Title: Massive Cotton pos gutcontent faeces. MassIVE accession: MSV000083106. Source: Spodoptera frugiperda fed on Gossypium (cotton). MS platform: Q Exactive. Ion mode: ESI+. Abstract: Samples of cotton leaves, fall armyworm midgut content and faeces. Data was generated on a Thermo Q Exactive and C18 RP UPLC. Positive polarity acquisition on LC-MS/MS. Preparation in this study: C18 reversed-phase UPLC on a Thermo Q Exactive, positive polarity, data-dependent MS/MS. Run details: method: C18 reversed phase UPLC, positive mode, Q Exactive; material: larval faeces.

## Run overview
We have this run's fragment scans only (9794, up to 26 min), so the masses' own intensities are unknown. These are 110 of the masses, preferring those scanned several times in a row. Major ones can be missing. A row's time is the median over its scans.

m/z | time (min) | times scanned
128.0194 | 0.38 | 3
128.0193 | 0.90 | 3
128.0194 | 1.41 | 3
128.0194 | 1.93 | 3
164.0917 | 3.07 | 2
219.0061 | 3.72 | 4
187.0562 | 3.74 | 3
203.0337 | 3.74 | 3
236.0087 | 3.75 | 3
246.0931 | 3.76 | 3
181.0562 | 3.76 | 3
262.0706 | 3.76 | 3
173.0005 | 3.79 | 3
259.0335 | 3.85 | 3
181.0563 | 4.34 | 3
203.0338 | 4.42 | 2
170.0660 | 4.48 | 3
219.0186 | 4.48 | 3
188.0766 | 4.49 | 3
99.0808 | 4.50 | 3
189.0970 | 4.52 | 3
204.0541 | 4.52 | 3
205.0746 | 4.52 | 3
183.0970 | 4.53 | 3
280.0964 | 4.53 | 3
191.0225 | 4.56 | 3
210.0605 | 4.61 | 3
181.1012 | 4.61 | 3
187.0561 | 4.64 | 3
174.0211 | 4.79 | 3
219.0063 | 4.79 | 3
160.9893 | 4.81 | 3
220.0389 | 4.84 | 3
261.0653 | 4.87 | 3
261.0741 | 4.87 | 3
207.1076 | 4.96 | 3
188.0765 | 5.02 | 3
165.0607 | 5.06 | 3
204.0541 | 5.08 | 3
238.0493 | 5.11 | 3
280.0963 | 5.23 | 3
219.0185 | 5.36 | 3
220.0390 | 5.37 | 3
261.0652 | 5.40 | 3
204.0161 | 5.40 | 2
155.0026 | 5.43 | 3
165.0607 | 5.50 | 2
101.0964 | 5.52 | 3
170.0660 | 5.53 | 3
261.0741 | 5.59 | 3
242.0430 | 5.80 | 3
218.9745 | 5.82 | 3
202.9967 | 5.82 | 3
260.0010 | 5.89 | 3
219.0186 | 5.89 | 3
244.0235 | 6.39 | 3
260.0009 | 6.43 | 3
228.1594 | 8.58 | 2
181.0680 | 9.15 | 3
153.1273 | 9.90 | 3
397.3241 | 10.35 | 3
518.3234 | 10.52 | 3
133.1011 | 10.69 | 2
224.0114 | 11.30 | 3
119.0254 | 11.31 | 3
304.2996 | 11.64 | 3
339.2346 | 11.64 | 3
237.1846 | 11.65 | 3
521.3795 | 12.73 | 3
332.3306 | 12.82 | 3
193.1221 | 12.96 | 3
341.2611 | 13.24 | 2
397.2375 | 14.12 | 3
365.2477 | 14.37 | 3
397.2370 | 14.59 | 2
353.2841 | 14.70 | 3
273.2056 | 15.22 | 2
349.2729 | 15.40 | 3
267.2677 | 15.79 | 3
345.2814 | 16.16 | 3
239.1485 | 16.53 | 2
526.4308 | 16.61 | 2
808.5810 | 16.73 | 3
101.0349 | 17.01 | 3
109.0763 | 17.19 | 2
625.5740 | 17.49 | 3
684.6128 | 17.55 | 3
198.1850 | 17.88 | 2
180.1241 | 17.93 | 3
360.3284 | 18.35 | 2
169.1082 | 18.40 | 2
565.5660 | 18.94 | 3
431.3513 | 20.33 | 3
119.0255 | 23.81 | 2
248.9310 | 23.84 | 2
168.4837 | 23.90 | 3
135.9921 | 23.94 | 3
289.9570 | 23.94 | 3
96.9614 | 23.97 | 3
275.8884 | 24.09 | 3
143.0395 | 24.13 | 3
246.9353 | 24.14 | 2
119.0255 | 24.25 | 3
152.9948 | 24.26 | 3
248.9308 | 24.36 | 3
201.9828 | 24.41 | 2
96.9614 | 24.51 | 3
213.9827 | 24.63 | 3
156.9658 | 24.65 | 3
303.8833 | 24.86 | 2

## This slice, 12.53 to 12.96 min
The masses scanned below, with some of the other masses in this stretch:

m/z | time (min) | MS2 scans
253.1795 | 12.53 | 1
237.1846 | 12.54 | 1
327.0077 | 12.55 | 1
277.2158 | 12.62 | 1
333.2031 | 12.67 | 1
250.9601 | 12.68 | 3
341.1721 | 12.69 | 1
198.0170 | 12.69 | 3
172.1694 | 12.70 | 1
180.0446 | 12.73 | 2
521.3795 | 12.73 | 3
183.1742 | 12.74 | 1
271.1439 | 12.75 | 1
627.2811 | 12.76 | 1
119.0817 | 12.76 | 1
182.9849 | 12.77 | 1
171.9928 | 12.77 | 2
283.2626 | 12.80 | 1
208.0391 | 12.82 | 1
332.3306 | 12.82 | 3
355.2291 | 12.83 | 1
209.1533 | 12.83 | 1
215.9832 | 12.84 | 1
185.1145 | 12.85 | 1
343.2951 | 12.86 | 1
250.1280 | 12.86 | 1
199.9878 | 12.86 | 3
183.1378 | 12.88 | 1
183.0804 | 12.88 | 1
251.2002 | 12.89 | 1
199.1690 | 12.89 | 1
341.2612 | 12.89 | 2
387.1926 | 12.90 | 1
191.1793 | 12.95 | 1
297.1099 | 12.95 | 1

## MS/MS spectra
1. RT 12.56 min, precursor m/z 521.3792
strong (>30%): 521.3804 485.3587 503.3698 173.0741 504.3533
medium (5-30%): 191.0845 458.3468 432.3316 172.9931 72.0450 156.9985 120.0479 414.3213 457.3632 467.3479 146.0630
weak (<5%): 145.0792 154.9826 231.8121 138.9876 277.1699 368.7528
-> Precursor loses NH3 to 504.3533, H2O to 503.3698, 2 H2O to 485.3587. By mass alone: 72.0450 C3H6NO+. No formula scored well. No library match.

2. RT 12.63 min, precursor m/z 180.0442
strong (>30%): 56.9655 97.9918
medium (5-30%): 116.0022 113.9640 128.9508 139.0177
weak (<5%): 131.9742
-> Reads as calcium adduct ion (CaC6H10N3O+). (p = 0.94)

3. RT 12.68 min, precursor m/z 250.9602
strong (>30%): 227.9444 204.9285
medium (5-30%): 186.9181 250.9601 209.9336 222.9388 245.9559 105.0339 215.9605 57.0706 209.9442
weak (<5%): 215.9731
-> Reads as inorganic or metal-containing ion. (p = 0.80)

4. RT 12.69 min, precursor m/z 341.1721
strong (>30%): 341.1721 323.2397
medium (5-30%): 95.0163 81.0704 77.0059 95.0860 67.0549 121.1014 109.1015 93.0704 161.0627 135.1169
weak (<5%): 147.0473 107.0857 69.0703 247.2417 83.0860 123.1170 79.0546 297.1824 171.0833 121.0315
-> Peaks explained: 95.0860 C7H11+, 81.0704 C6H9+. Likely formula C19H26O4 ([M+Na]+, ion C19H26NaO4+).

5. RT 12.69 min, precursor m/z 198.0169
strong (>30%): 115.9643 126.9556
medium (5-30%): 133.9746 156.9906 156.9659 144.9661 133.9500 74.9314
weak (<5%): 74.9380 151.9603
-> Reads as inorganic or metal-containing ion. (p = 0.80)

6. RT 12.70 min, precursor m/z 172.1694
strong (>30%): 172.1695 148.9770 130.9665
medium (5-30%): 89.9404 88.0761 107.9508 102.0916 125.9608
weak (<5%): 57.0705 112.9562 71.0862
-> Peaks explained: 102.0916 C5H12NO+, 88.0761 C4H10NO+, 71.0862 C5H11+, 57.0705 C4H9+. Likely formula C10H21NO ([M+H]+, ion C10H22NO+). Some main peaks are unassigned, so the spectrum may be mixed.

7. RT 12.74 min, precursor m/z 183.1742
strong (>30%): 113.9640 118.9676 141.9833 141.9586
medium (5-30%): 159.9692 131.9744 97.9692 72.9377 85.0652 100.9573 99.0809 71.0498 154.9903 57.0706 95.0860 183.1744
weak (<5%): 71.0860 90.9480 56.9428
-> Fragments: 99.0809 C6H11O+, 85.0652 C5H9O+, 71.0498 C4H7O+. Likely formula C12H22O ([M+H]+, ion C12H23O+). Some main peaks are unassigned, so the spectrum may be mixed.

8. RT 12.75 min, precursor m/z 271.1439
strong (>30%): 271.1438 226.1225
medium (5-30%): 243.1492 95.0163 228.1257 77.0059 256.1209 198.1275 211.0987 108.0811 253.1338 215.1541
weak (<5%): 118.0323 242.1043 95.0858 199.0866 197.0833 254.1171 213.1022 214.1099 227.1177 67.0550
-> Precursor loses H2O to 253.1338, CO to 243.1492, CH3NO to 226.1225. Assigned ions: 253.1338 C16H17N2O+, 243.1492 C15H19N2O+, 226.1225 C15H16NO+, 215.1541 C14H19N2+, 198.1275 C14H16N+, 108.0811 C7H10N+. Likely formula C16H18N2O2 ([M+H]+, ion C16H19N2O2+). (p = 0.88)

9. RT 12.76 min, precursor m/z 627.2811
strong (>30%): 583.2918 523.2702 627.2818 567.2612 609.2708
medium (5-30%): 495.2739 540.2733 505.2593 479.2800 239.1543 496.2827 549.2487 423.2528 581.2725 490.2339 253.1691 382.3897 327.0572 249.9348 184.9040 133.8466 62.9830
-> Likely formula C35H38N4O7 ([M+H]+, ion C35H39N4O7+). (p = 0.92)

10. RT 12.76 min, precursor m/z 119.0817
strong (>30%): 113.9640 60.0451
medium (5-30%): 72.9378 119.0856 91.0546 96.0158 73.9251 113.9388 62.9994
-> Tentative composition C4H11N2O2+. Some main peaks are unassigned, so the spectrum may be mixed.

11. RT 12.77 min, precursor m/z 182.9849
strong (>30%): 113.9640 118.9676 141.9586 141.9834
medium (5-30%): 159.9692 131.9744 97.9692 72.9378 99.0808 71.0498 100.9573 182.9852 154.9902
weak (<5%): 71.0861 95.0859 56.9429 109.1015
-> Reads as iron adduct ion (FeC5H7N2O2+). (p = 0.93)

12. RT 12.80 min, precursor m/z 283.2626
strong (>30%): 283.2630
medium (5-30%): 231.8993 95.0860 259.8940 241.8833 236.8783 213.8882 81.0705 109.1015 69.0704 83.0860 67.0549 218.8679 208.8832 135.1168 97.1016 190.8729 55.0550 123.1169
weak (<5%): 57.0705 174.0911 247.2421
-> Precursor loses 2 H2O to 247.2421. Assigned product ions: 109.1015 C8H13+, 95.0860 C7H11+, 81.0705 C6H9+, 69.0704 C5H9+. Tentative composition C18H35O2+.

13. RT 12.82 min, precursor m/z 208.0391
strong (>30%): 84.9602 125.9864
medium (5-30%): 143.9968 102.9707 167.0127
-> Reads as calcium adduct ion (CaC7H10N3O2+). (p = 0.80)

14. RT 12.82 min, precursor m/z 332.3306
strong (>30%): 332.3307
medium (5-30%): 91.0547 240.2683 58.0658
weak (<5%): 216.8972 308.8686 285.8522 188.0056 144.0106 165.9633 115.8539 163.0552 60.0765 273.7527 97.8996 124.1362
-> Benzyl-dimethyl-tetradecylammonium, CCCCCCCCCCCCCC[N+](C)(C)Cc1ccccc1 or a close isomer (C23H42N, [M]+). (p = 0.92) Class: Benzene and substituted derivatives. This scan alone may not settle the call.

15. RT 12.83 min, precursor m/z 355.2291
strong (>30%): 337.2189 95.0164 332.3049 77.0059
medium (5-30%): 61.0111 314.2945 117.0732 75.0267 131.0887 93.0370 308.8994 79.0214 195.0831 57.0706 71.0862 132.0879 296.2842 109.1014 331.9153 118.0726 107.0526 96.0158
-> Precursor loses H2O to 337.2189. By mass alone: 109.1014 C8H13+, 71.0862 C5H11+, 57.0706 C4H9+. No formula scored well. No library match.

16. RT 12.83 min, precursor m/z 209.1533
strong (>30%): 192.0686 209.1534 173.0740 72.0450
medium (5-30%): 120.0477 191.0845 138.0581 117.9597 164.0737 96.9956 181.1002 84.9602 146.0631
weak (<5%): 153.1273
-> Tentative composition C13H21O2+. The call may need more than this one scan. Some main peaks are unassigned, so the spectrum may be mixed.

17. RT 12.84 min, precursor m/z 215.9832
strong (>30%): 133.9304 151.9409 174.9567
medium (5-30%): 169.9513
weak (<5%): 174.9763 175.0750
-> Reads as inorganic or metal-containing ion. (p = 0.80)

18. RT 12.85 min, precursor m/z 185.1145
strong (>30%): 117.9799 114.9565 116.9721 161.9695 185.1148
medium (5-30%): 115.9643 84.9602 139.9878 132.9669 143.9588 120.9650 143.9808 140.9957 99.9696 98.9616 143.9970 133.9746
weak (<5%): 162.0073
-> Reads as inorganic or metal-containing ion. (p = 0.80)

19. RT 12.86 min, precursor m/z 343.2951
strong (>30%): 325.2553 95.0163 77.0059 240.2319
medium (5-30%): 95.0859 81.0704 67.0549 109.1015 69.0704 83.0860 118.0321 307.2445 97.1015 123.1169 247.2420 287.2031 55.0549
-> Tentative composition C19H39N2O3+. The call may need more than this one scan. Some main peaks are unassigned, so the spectrum may be mixed.

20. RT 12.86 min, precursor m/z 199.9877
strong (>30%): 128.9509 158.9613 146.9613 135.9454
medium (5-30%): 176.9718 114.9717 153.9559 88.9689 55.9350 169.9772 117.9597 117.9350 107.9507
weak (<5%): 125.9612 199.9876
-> Reads as inorganic or metal-containing ion. (p = 0.80)

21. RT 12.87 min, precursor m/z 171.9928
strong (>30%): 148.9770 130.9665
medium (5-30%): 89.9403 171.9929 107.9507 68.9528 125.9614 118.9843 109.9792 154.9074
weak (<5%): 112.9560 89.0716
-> Reads as inorganic or metal-containing ion. (p = 0.80)

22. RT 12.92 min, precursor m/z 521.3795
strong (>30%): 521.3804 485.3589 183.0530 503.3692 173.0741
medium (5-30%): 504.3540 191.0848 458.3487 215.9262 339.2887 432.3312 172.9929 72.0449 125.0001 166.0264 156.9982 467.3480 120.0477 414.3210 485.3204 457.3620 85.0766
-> Precursor loses NH3 to 504.3540, 2 H2O to 485.3589. By mass alone: 85.0766 C4H9N2+, 72.0449 C3H6NO+. No formula scored well. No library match.

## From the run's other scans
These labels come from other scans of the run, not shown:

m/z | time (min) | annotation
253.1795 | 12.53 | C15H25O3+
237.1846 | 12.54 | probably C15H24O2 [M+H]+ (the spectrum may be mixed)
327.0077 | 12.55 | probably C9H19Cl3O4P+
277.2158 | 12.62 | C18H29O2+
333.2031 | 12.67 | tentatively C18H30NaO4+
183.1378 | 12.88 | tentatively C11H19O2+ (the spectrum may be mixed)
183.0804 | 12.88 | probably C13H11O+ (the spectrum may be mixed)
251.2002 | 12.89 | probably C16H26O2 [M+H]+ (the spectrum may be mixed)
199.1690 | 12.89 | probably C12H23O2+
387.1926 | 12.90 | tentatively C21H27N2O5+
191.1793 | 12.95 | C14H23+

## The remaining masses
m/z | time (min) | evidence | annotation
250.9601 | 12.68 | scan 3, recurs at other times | probably an inorganic or metal-containing ion (perhaps background, or a peak's tail)
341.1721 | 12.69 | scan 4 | probably C19H26O4 [M+Na]+
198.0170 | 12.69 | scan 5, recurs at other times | probably an inorganic or metal-containing ion (perhaps background, or a peak's tail)
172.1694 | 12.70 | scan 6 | probably C10H21NO [M+H]+ (the spectrum may be mixed)
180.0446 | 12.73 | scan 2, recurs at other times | probably a calcium adduct ion (perhaps background, or a peak's tail)
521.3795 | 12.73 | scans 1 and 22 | unassigned
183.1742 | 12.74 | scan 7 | probably C12H22O [M+H]+ (the spectrum may be mixed)
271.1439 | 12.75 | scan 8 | probably C16H18N2O2 [M+H]+
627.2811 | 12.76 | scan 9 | probably C35H38N4O7 [M+H]+
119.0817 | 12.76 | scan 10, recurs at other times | tentatively C4H11N2O2+ (the spectrum may be mixed) (perhaps background, or a peak's tail)
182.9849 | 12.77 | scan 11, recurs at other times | probably an iron adduct ion (perhaps background, or a peak's tail)
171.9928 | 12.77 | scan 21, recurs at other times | probably an inorganic or metal-containing ion (perhaps background, or a peak's tail)
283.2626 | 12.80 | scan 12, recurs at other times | tentatively C18H35O2+ (perhaps background, or a peak's tail)
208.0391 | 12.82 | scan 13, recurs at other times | probably a calcium adduct ion (perhaps background, or a peak's tail)
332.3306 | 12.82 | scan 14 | likely Benzyl-dimethyl-tetradecylammonium or an isomer, C23H42N [M]+, usually a lab contaminant
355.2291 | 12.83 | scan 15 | unassigned
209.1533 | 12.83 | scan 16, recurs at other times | tentatively C13H21O2+ (the spectrum may be mixed) (perhaps background, or a peak's tail)
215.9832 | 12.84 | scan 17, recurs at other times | probably an inorganic or metal-containing ion (perhaps background, or a peak's tail)
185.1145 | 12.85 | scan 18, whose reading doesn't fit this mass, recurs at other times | unassigned (perhaps background, or a peak's tail)
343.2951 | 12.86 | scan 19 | tentatively C19H39N2O3+ (the spectrum may be mixed)
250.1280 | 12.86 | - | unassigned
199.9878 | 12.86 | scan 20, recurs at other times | probably an inorganic or metal-containing ion (perhaps background, or a peak's tail)
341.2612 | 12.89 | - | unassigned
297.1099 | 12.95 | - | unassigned